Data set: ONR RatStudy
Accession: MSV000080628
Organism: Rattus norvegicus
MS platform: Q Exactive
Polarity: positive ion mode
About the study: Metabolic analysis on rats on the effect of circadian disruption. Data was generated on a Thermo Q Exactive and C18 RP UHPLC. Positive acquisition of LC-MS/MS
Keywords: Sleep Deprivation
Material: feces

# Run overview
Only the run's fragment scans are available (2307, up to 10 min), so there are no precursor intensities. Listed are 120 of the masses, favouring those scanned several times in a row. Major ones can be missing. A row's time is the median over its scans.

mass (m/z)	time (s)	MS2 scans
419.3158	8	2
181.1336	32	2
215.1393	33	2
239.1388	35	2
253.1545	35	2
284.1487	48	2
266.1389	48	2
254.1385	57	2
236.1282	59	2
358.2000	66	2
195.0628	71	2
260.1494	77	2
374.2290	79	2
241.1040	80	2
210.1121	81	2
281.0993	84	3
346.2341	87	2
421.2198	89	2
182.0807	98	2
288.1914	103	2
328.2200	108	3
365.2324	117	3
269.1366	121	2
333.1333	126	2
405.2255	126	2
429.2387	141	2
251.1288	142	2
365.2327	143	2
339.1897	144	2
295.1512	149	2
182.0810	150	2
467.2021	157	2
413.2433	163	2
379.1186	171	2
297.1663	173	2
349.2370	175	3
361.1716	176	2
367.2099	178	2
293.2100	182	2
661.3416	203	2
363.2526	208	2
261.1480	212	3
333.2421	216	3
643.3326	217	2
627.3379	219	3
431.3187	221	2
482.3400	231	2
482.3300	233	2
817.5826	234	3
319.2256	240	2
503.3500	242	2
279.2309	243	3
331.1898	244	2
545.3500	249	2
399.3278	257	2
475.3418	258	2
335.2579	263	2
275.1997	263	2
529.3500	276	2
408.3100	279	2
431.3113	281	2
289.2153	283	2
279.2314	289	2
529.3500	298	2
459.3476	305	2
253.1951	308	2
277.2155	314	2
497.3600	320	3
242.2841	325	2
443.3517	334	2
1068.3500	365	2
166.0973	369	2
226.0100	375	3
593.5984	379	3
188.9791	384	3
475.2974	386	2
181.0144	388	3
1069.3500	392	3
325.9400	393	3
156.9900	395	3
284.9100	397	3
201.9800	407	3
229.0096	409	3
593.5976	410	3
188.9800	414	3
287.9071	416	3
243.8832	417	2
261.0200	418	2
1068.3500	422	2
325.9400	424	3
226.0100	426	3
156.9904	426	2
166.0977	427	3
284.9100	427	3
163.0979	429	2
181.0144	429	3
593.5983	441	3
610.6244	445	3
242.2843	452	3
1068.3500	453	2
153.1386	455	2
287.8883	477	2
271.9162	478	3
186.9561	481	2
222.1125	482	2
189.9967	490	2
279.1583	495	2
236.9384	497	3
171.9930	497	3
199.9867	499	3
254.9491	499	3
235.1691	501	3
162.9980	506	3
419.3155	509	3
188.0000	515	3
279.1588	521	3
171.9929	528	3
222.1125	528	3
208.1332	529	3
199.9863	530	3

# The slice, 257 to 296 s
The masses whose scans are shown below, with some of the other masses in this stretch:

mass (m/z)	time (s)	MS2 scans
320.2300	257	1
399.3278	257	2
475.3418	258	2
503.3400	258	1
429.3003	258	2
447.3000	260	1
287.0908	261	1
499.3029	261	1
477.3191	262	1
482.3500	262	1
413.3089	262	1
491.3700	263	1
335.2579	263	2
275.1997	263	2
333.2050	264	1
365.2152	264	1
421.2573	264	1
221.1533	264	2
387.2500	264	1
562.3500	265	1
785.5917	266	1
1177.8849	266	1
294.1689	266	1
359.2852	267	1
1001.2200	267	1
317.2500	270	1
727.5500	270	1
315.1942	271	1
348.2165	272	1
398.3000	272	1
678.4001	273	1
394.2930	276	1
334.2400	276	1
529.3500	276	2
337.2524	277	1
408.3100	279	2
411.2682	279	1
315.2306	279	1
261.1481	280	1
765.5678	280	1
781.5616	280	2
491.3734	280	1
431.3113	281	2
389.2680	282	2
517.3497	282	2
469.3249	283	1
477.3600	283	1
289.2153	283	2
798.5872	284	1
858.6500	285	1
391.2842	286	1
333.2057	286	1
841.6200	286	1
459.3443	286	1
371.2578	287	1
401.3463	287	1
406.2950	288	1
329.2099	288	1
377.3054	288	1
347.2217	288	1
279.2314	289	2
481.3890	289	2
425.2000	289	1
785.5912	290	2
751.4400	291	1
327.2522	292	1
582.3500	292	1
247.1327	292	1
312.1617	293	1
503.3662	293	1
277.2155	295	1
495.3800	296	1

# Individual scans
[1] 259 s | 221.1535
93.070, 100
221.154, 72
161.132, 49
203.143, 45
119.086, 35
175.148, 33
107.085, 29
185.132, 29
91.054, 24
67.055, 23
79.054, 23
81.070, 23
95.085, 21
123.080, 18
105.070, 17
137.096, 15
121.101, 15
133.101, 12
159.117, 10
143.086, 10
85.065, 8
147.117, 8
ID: The ion is C14H21O2+. (p = 1.00).
Peaks: 67.055 = C5H7+; 79.054 = C6H7+; 81.070 = C6H9+; 85.065 = C5H9O+; 91.054 = C7H7+; 93.070 = C7H9+; 95.085 = C7H11+; 105.070 = C8H9+; 107.085 = C8H11+; 119.086 = C9H11+; 123.080 = C8H11O+; 133.101 = C10H13+; 137.096 = C9H13O+; 143.086 = C11H11+; 147.117 = C11H15+; 159.117 = C12H15+; 161.132 = C12H17+; 175.148 = C13H19+; 185.132 = C14H17+; 203.143 = C14H19O+; 221.154 = precursor

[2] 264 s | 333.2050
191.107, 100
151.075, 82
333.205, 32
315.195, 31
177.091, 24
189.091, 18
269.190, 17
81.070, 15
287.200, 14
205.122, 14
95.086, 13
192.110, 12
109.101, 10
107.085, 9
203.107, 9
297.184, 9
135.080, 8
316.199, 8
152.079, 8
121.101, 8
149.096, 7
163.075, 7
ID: The ion is C20H29O4+. (p = 1.00).
Peaks: 81.070 = C6H9+; 95.086 = C7H11+; 107.085 = C8H11+; 109.101 = C8H13+; 135.080 = C9H11O+; 149.096 = C10H13O+; 151.075 = C9H11O2+; 163.075 = C10H11O2+; 177.091 = C11H13O2+; 189.091 = C12H13O2+; 191.107 = C12H15O2+; 203.107 = C13H15O2+; 205.122 = C13H17O2+; 269.190 = C19H25O+; 287.200 = C19H27O2+; 297.184 = C20H25O2+; 315.195 = C20H27O3+; 333.205 = precursor

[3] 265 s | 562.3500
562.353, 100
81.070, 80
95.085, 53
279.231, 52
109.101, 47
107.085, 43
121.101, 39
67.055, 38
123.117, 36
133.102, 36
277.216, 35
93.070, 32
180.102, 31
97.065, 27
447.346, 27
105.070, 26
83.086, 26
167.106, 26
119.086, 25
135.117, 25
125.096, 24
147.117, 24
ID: Low-mass fragments fit 147.117 C11H15+, 135.117 C10H15+, 133.102 C10H13+, 123.117 C9H15+, 119.086 C9H11+, 109.101 C8H13+, 107.085 C8H11+, 105.070 C8H9+, 95.085 C7H11+, 93.070 C7H9+, 83.086 C6H11+, 81.070 C6H9+, 67.055 C5H7+. Formula candidates: C28H53NO8P+, score 0.27. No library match.

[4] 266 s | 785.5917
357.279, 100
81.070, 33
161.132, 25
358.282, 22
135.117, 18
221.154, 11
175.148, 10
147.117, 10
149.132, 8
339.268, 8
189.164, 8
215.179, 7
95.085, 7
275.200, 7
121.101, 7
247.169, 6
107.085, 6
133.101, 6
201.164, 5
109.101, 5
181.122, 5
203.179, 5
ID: The ion is C48H81O8+. (p = 1.00). Likely class: Steroids and steroid derivatives.
Peaks: 81.070 = C6H9+; 95.085 = C7H11+; 107.085 = C8H11+; 109.101 = C8H13+; 133.101 = C10H13+; 135.117 = C10H15+; 147.117 = C11H15+; 149.132 = C11H17+; 161.132 = C12H17+; 175.148 = C13H19+; 181.122 = C11H17O2+; 189.164 = C14H21+; 201.164 = C15H21+; 203.179 = C15H23+; 215.179 = C16H23+; 221.154 = C14H21O2+; 247.169 = C16H23O2+; 275.200 = C18H27O2+; 339.268 = C24H35O+; 357.279 = C24H37O2+

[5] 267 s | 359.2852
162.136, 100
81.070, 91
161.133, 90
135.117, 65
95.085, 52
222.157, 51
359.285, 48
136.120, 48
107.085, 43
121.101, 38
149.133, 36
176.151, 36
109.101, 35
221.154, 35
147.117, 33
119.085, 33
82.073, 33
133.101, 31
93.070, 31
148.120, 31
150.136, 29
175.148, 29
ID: Low-mass fragments fit 149.133 C11H17+, 147.117 C11H15+, 135.117 C10H15+, 133.101 C10H13+, 119.085 C9H11+, 109.101 C8H13+, 107.085 C8H11+, 95.085 C7H11+, 93.070 C7H9+, 81.070 C6H9+. Formula: undetermined. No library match.

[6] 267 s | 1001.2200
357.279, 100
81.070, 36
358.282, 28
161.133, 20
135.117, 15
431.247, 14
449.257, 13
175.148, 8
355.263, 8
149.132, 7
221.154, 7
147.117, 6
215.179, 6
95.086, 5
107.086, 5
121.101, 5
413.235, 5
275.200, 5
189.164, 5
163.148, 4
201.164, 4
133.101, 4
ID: Low-mass fragments fit 161.133 C12H17+, 149.132 C11H17+, 147.117 C11H15+, 135.117 C10H15+, 95.086 C7H11+, 81.070 C6H9+. Formula: undetermined. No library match.

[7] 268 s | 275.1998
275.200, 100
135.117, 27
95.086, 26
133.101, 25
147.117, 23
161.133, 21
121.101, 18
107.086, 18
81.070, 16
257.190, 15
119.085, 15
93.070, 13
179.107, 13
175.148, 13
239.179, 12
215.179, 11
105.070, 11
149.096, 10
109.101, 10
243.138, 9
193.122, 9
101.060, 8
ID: The ion is C18H27O2+. (p = 1.00).
Peaks: 81.070 = C6H9+; 93.070 = C7H9+; 95.086 = C7H11+; 101.060 = C5H9O2+; 105.070 = C8H9+; 107.086 = C8H11+; 109.101 = C8H13+; 119.085 = C9H11+; 133.101 = C10H13+; 135.117 = C10H15+; 147.117 = C11H15+; 149.096 = C10H13O+; 161.133 = C12H17+; 175.148 = C13H19+; 179.107 = C11H15O2+; 193.122 = C12H17O2+; 215.179 = C16H23+; 239.179 = C18H23+; 257.190 = C18H25O+; 275.200 = precursor

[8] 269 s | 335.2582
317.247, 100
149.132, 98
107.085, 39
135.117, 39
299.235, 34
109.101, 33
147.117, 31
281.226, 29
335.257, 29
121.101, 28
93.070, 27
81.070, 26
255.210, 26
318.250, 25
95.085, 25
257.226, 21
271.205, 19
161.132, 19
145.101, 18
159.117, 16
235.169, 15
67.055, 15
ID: Formula C21H34O3, ion [M+H]+. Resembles 11-Keto-pregnanediol (C1(O)CCC2(C)C(CCC3C4CCC(C(C)O)C4(C)CC(=O)C32)C1) but not peak for peak; possibly an isomer.
Peaks: 95.085 = C7H11+; 107.085 = C8H11+; 109.101 = C8H13+; 135.117 = C10H15+; 145.101 = C11H13+; 147.117 = C11H15+; 149.132 = C11H17+; 159.117 = C12H15+; 161.132 = C12H17+; 235.169 = C15H23O2+; 255.210 = C19H27+; 257.226 = C19H29+; 281.226 = C21H29+; 299.235 = C21H31O+; 317.247 = C21H33O2+; 335.257 = precursor

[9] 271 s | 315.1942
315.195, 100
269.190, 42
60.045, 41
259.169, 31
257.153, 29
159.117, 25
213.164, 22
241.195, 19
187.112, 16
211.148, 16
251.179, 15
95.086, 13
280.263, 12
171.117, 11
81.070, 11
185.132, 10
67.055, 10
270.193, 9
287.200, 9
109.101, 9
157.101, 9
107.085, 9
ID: The ion is C20H27O3+. (p = 0.99).
Peaks: 67.055 = C5H7+; 81.070 = C6H9+; 95.086 = C7H11+; 107.085 = C8H11+; 109.101 = C8H13+; 157.101 = C12H13+; 159.117 = C12H15+; 171.117 = C13H15+; 185.132 = C14H17+; 187.112 = C13H15O+; 211.148 = C16H19+; 213.164 = C16H21+; 241.195 = C18H25+; 251.179 = C19H23+; 257.153 = C17H21O2+; 259.169 = C17H23O2+; 269.190 = C19H25O+; 287.200 = C19H27O2+; 315.195 = precursor

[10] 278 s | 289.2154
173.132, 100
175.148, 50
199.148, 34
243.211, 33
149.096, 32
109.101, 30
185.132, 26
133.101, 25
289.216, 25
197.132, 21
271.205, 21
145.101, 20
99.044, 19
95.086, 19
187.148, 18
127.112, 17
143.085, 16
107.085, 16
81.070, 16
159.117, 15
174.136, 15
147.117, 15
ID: The ion is C19H29O2+. (p = 1.00).
Peaks: 81.070 = C6H9+; 95.086 = C7H11+; 99.044 = C5H7O2+; 107.085 = C8H11+; 109.101 = C8H13+; 127.112 = C8H15O+; 133.101 = C10H13+; 143.085 = C11H11+; 145.101 = C11H13+; 147.117 = C11H15+; 149.096 = C10H13O+; 159.117 = C12H15+; 173.132 = C13H17+; 175.148 = C13H19+; 185.132 = C14H17+; 187.148 = C14H19+; 199.148 = C15H19+; 243.211 = C18H27+; 271.205 = C19H27O+; 289.216 = precursor

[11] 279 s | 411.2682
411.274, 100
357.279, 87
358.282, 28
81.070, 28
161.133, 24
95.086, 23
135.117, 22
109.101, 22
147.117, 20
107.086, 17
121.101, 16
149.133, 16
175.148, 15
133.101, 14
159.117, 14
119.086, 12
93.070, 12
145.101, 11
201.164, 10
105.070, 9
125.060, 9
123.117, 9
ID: Low-mass fragments fit 161.133 C12H17+, 159.117 C12H15+, 149.133 C11H17+, 147.117 C11H15+, 145.101 C11H13+, 135.117 C10H15+, 133.101 C10H13+, 123.117 C9H15+, 119.086 C9H11+, 109.101 C8H13+, 107.086 C8H11+, 105.070 C8H9+, 95.086 C7H11+, 93.070 C7H9+, 81.070 C6H9+. Formula: undetermined. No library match.

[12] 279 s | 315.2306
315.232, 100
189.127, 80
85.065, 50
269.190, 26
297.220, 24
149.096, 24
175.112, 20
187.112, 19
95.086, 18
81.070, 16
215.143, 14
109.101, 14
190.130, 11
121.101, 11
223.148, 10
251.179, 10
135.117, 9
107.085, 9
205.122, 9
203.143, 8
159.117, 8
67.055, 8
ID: The ion is C21H31O2+. (p = 1.00).
Peaks: 67.055 = C5H7+; 81.070 = C6H9+; 85.065 = C5H9O+; 95.086 = C7H11+; 107.085 = C8H11+; 109.101 = C8H13+; 135.117 = C10H15+; 149.096 = C10H13O+; 159.117 = C12H15+; 175.112 = C12H15O+; 187.112 = C13H15O+; 189.127 = C13H17O+; 203.143 = C14H19O+; 205.122 = C13H17O2+; 215.143 = C15H19O+; 251.179 = C19H23+; 269.190 = C19H25O+; 297.220 = C21H29O+; 315.232 = precursor

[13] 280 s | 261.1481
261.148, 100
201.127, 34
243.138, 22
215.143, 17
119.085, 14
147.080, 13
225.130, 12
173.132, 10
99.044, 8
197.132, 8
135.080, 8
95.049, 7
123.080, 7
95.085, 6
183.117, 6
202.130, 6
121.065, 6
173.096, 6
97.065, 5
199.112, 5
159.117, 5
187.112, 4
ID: The ion is C16H21O3+. (p = 1.00).
Peaks: 95.049 = C6H7O+; 95.085 = C7H11+; 97.065 = C6H9O+; 99.044 = C5H7O2+; 119.085 = C9H11+; 121.065 = C8H9O+; 123.080 = C8H11O+; 135.080 = C9H11O+; 147.080 = C10H11O+; 159.117 = C12H15+; 173.096 = C12H13O+; 173.132 = C13H17+; 183.117 = C14H15+; 187.112 = C13H15O+; 197.132 = C15H17+; 199.112 = C14H15O+; 201.127 = C14H17O+; 215.143 = C15H19O+; 243.138 = C16H19O2+; 261.148 = precursor

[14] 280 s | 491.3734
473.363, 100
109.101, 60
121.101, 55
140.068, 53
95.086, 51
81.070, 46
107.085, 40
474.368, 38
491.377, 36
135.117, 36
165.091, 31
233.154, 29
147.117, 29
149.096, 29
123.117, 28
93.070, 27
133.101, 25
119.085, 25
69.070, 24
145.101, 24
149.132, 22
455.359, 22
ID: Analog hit: Panaxatriol | CC1(C)CCCC(C)(C2CCC3(C)C2C(O)CC2C4(C)CCC(O)C(C)(C)C4C(O)CC23C)O1 | [M+H-H2O]+ | delta +31.9898 | +O2. That gives C30H51O5+. The formula is firmer than the structure.
Peaks: 69.070 = C5H9+; 81.070 = C6H9+; 93.070 = C7H9+; 95.086 = C7H11+; 107.085 = C8H11+; 109.101 = C8H13+; 119.085 = C9H11+; 123.117 = C9H15+; 133.101 = C10H13+; 135.117 = C10H15+; 145.101 = C11H13+; 147.117 = C11H15+; 149.132 = C11H17+; 165.091 = C10H13O2+; 233.154 = C15H21O2+; 473.363 = C30H49O4+; 491.377 = precursor

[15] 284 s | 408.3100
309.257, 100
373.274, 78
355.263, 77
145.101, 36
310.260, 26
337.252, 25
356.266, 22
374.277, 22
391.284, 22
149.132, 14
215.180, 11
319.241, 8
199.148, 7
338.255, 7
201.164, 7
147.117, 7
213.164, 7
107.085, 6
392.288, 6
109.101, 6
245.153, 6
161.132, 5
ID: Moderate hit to 12-Ketolithocholic acid, C12CC(=O)C3(C)C(C(C)CCC(=O)O)CCC3C1CCC1CC(O)CCC12C; C24H38O4 as [M+NH4]+. The formula is firmer than the structure.
Peaks: 107.085 = C8H11+; 109.101 = C8H13+; 145.101 = C11H13+; 147.117 = C11H15+; 149.132 = C11H17+; 161.132 = C12H17+; 199.148 = C15H19+; 201.164 = C15H21+; 213.164 = C16H21+; 215.180 = C16H23+; 309.257 = C23H33+; 337.252 = C24H33O+; 355.263 = C24H35O2+; 373.274 = C24H37O3+; 391.284 = C24H39O4+

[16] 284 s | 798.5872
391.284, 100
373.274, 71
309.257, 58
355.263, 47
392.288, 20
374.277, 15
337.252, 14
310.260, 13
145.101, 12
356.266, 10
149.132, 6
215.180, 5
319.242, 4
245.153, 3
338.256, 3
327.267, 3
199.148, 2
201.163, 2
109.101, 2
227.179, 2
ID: [2M+NH4]+ of C24H38O4; probably 12-Ketolithocholic acid, CC(CCC(=O)O)C1CCC2C3CCC4CC(O)CCC4(C)C3CC(=O)C12C or a near isomer. (p = 0.76). Likely class: Steroids and steroid derivatives. Another ion of the same compound would help confirm this.
Peaks: 145.101 = C11H13+; 149.132 = C11H17+; 215.180 = C16H23+; 309.257 = C23H33+; 319.242 = C24H31+; 337.252 = C24H33O+; 355.263 = C24H35O2+; 373.274 = C24H37O3+; 391.284 = C24H39O4+

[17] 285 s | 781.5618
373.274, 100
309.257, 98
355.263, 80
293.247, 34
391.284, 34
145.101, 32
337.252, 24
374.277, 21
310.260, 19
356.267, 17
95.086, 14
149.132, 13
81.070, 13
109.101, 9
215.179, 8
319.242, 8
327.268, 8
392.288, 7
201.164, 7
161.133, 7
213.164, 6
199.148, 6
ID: Elutes with scan 16, and together they fit one molecule, C24H38O4, as [2M+NH4]+ there and [2M+H]+ here. So this ion is probably C48H77O8+.
Peaks: 81.070 = C6H9+; 95.086 = C7H11+; 109.101 = C8H13+; 145.101 = C11H13+; 149.132 = C11H17+; 161.133 = C12H17+; 199.148 = C15H19+; 201.164 = C15H21+; 213.164 = C16H21+; 215.179 = C16H23+; 293.247 = C19H33O2+; 309.257 = C23H33+; 319.242 = C24H31+; 327.268 = C23H35O+; 337.252 = C24H33O+; 355.263 = C24H35O2+; 373.274 = C24H37O3+; 391.284 = C24H39O4+

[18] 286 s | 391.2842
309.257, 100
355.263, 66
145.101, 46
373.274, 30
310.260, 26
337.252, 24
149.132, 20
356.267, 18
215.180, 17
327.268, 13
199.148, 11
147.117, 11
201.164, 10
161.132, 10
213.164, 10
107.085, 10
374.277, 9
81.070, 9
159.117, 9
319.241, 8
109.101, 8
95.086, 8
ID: C24H38O4, seen as [M+H]+. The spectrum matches 12-Ketolithocholic acid, CC(CCC(=O)O)C1CCC2C3CCC4CC(O)CCC4(C)C3CC(=O)C12C (MSI level 2).
Peaks: 81.070 = C6H9+; 95.086 = C7H11+; 107.085 = C8H11+; 109.101 = C8H13+; 145.101 = C11H13+; 147.117 = C11H15+; 149.132 = C11H17+; 159.117 = C12H15+; 161.132 = C12H17+; 199.148 = C15H19+; 201.164 = C15H21+; 213.164 = C16H21+; 215.180 = C16H23+; 309.257 = C23H33+; 319.241 = C24H31+; 327.268 = C23H35O+; 337.252 = C24H33O+; 355.263 = C24H35O2+; 373.274 = C24H37O3+

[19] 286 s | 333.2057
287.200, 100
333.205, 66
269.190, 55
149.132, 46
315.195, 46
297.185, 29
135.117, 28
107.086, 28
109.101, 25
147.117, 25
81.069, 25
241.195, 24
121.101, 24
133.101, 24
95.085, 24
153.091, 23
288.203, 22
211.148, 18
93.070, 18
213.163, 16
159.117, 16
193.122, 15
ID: Likely formula C20H28O4 ([M+H]+, ion C20H29O4+). (p = 0.91).
Possible structures for C20H28O4 [M+H]+ (probability): pinusolidic acid, C=C1CCC2C(C)(C(=O)O)CCCC2(C)C1CCC1=CCOC1=O (26%); CC1CCC2C3(C)CCCC2(OC3=O)C1(C)CCC1=CC(=O)OC1 (7%); none of these (67%)
Peaks: 81.069 = C6H9+; 93.070 = C7H9+; 95.085 = C7H11+; 107.086 = C8H11+; 109.101 = C8H13+; 133.101 = C10H13+; 135.117 = C10H15+; 147.117 = C11H15+; 149.132 = C11H17+; 153.091 = C9H13O2+; 159.117 = C12H15+; 193.122 = C12H17O2+; 211.148 = C16H19+; 213.163 = C16H21+; 241.195 = C18H25+; 269.190 = C19H25O+; 287.200 = C19H27O2+; 297.185 = C20H25O2+; 315.195 = C20H27O3+; 333.205 = precursor

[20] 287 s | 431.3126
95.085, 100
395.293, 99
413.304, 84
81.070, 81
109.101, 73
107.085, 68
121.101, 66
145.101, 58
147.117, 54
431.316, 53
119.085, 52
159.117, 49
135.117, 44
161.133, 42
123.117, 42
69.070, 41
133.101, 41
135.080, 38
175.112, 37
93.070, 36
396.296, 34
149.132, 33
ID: The ion is C27H43O4+. (p = 1.00). Likely class: Steroids and steroid derivatives.
Peaks: 69.070 = C5H9+; 81.070 = C6H9+; 93.070 = C7H9+; 95.085 = C7H11+; 107.085 = C8H11+; 109.101 = C8H13+; 119.085 = C9H11+; 123.117 = C9H15+; 133.101 = C10H13+; 135.080 = C9H11O+; 135.117 = C10H15+; 145.101 = C11H13+; 147.117 = C11H15+; 149.132 = C11H17+; 159.117 = C12H15+; 161.133 = C12H17+; 175.112 = C12H15O+; 395.293 = C27H39O2+; 413.304 = C27H41O3+; 431.316 = precursor

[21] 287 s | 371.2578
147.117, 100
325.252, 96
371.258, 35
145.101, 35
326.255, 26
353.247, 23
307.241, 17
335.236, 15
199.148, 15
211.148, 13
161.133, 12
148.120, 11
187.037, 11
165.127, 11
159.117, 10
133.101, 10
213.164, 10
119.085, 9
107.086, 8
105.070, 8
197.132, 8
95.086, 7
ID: The ion is C24H35O3+. (p = 1.00). Likely class: Steroids and steroid derivatives.
Peaks: 95.086 = C7H11+; 105.070 = C8H9+; 107.086 = C8H11+; 119.085 = C9H11+; 133.101 = C10H13+; 145.101 = C11H13+; 147.117 = C11H15+; 159.117 = C12H15+; 161.133 = C12H17+; 165.127 = C11H17O+; 197.132 = C15H17+; 199.148 = C15H19+; 211.148 = C16H19+; 213.164 = C16H21+; 307.241 = C23H31+; 325.252 = C23H33O+; 335.236 = C24H31O+; 353.247 = C24H33O2+; 371.258 = precursor

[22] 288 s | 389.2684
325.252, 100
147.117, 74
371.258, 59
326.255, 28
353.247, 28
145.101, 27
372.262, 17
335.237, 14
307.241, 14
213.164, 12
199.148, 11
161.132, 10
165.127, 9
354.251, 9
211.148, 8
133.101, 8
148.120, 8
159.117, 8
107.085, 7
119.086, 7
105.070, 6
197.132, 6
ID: The ion is C24H37O4+. (p = 1.00). Likely class: Steroids and steroid derivatives.
Peaks: 105.070 = C8H9+; 107.085 = C8H11+; 119.086 = C9H11+; 133.101 = C10H13+; 145.101 = C11H13+; 147.117 = C11H15+; 159.117 = C12H15+; 161.132 = C12H17+; 165.127 = C11H17O+; 197.132 = C15H17+; 199.148 = C15H19+; 211.148 = C16H19+; 213.164 = C16H21+; 307.241 = C23H31+; 325.252 = C23H33O+; 335.237 = C24H31O+; 353.247 = C24H33O2+; 371.258 = C24H35O3+

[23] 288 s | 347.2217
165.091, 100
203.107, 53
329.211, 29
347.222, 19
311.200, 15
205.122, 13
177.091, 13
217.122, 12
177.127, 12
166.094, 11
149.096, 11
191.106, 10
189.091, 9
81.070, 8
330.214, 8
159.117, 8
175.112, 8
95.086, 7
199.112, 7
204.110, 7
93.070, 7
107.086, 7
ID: The ion is C21H31O4+. (p = 1.00).
Peaks: 81.070 = C6H9+; 93.070 = C7H9+; 95.086 = C7H11+; 107.086 = C8H11+; 149.096 = C10H13O+; 159.117 = C12H15+; 165.091 = C10H13O2+; 175.112 = C12H15O+; 177.091 = C11H13O2+; 177.127 = C12H17O+; 189.091 = C12H13O2+; 191.106 = C12H15O2+; 199.112 = C14H15O+; 203.107 = C13H15O2+; 205.122 = C13H17O2+; 217.122 = C14H17O2+; 311.200 = C21H27O2+; 329.211 = C21H29O3+; 347.222 = precursor

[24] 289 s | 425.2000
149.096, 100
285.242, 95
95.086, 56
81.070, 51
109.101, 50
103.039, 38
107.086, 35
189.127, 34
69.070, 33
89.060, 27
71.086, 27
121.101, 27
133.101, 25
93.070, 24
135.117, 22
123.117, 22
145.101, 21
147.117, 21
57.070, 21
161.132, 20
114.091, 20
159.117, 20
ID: Low-mass fragments fit 161.132 C12H17+, 159.117 C12H15+, 147.117 C11H15+, 145.101 C11H13+, 135.117 C10H15+, 133.101 C10H13+, 123.117 C9H15+, 109.101 C8H13+, 107.086 C8H11+, 103.039 C4H7O3+, 95.086 C7H11+, 93.070 C7H9+, 89.060 C4H9O2+, 81.070 C6H9+, 71.086 C5H11+, 69.070 C5H9+, 57.070 C4H9+. Commonly read as 89.060 (polyethylene glycol unit), though other structures fit. Formula: undetermined. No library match.

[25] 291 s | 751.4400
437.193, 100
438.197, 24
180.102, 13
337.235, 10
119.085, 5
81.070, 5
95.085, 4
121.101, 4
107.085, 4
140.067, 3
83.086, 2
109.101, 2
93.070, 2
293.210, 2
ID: Likely formula C21H32O5 ([2M+Na]+, ion C42H64NaO10+). Another ion of the same compound would help confirm this. (p = 0.87).
Peaks: 81.070 = C6H9+; 95.085 = C7H11+; 119.085 = C9H11+

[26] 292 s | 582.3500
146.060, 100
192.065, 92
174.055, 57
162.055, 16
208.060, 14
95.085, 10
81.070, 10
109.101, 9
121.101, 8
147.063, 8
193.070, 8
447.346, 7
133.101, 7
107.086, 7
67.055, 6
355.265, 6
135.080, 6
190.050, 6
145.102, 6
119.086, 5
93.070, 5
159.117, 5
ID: Low-mass fragments fit 159.117 C12H15+, 145.102 C11H13+, 133.101 C10H13+, 119.086 C9H11+, 109.101 C8H13+, 107.086 C8H11+, 95.085 C7H11+, 93.070 C7H9+, 81.070 C6H9+, 67.055 C5H7+. Formula: undetermined. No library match.

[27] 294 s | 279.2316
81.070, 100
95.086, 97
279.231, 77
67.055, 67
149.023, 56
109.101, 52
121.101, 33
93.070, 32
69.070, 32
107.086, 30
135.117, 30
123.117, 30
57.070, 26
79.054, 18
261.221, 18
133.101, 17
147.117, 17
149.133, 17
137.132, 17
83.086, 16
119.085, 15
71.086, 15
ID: The ion is C18H31O2+. (p = 1.00). Likely class: Fatty Acyls.
Peaks: 57.070 = C4H9+; 67.055 = C5H7+; 69.070 = C5H9+; 71.086 = C5H11+; 79.054 = C6H7+; 81.070 = C6H9+; 83.086 = C6H11+; 93.070 = C7H9+; 95.086 = C7H11+; 107.086 = C8H11+; 109.101 = C8H13+; 119.085 = C9H11+; 123.117 = C9H15+; 133.101 = C10H13+; 135.117 = C10H15+; 137.132 = C10H17+; 147.117 = C11H15+; 149.133 = C11H17+; 261.221 = C18H29O+; 279.231 = precursor

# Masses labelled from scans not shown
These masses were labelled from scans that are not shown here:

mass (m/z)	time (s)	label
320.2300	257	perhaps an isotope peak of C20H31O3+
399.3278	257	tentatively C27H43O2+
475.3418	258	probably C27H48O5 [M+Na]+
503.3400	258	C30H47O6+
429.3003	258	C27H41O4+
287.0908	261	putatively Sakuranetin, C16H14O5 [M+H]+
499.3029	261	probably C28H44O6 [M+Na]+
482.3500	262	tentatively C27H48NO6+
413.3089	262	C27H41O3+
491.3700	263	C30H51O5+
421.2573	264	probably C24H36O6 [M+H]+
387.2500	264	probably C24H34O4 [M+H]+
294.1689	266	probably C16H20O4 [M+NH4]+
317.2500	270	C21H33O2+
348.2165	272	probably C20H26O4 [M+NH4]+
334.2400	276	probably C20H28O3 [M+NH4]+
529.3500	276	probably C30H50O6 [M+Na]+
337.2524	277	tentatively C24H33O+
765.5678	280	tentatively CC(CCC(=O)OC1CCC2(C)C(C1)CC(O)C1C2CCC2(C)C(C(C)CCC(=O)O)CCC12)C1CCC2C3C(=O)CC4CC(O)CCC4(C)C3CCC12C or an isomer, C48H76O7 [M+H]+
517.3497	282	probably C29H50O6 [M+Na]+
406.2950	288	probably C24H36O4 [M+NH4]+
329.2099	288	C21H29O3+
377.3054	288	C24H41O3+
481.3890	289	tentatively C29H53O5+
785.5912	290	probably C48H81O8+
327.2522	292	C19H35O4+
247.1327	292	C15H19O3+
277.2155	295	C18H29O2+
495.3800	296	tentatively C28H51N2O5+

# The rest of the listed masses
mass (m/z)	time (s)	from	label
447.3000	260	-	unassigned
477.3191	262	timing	probably [M+H]+ of the molecule that gives 499.3029 (C28H44O6)
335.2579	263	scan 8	tentatively 11-Keto-pregnanediol or an isomer, C21H34O3 [M+H]+
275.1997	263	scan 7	C18H27O2+
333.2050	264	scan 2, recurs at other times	C20H29O4+ (perhaps background, or a peak's tail)
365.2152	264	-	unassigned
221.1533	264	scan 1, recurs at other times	C14H21O2+ (perhaps background, or a peak's tail)
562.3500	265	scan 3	unassigned
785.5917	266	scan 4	C48H81O8+
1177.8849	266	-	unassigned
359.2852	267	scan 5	unassigned
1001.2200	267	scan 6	unassigned
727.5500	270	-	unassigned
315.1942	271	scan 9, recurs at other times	C20H27O3+ (perhaps background, or a peak's tail)
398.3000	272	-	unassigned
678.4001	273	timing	probably [2M+NH4]+ of the molecule that gives 348.2165 (C20H26O4)
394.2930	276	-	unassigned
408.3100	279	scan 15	tentatively 12-Ketolithocholic acid or an isomer, C24H38O4 [M+NH4]+
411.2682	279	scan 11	unassigned
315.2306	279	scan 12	C21H31O2+
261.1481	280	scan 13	C16H21O3+
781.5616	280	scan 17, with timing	probably [2M+H]+ of the molecule that gives 798.5872 (likely 12-Ketolithocholic acid or an isomer)
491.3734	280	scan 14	C30H51O5+
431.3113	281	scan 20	C27H43O4+
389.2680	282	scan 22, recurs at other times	C24H37O4+ (perhaps background, or a peak's tail)
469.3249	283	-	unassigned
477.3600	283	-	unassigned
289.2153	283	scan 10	C19H29O2+
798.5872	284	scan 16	likely 12-Ketolithocholic acid or an isomer, C24H38O4 [2M+NH4]+
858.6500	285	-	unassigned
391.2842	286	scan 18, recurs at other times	putatively 12-Ketolithocholic acid, C24H38O4 [M+H]+ (perhaps background, or a peak's tail)
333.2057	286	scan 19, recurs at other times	probably C20H28O4 [M+H]+ (perhaps background, or a peak's tail)
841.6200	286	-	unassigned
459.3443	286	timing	probably [M+H-2H2O]+ of the molecule that gives 517.3497 (C29H50O6)
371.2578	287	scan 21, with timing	probably [M+H-H2O]+ of the molecule that gives 406.2950 (C24H36O4)
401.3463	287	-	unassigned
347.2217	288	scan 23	C21H31O4+
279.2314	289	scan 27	C18H31O2+
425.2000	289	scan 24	unassigned
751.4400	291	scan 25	probably C21H32O5 [2M+Na]+
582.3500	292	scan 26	unassigned
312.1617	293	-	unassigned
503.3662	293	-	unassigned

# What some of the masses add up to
- At 261 s, 2 masses probably come from one molecule, C28H44O6: 499.3029 [M+Na]+ and 477.3191 [M+H]+.
- At 272 s, 2 masses probably come from one molecule, C20H26O4: 348.2165 [M+NH4]+ and 678.4001 [2M+NH4]+.
- At 282 s, 2 masses probably come from one molecule, C29H50O6: 517.3497 [M+Na]+ and 459.3443 [M+H-2H2O]+.
- At 284 s, 2 masses probably come from one molecule, likely 12-Ketolithocholic acid or an isomer (C24H38O4): 798.5872 [2M+NH4]+ and 781.5616 [2M+H]+.
- At 288 s, 2 masses probably come from one molecule, C24H36O4: 406.2950 [M+NH4]+ and 371.2578 [M+H-H2O]+.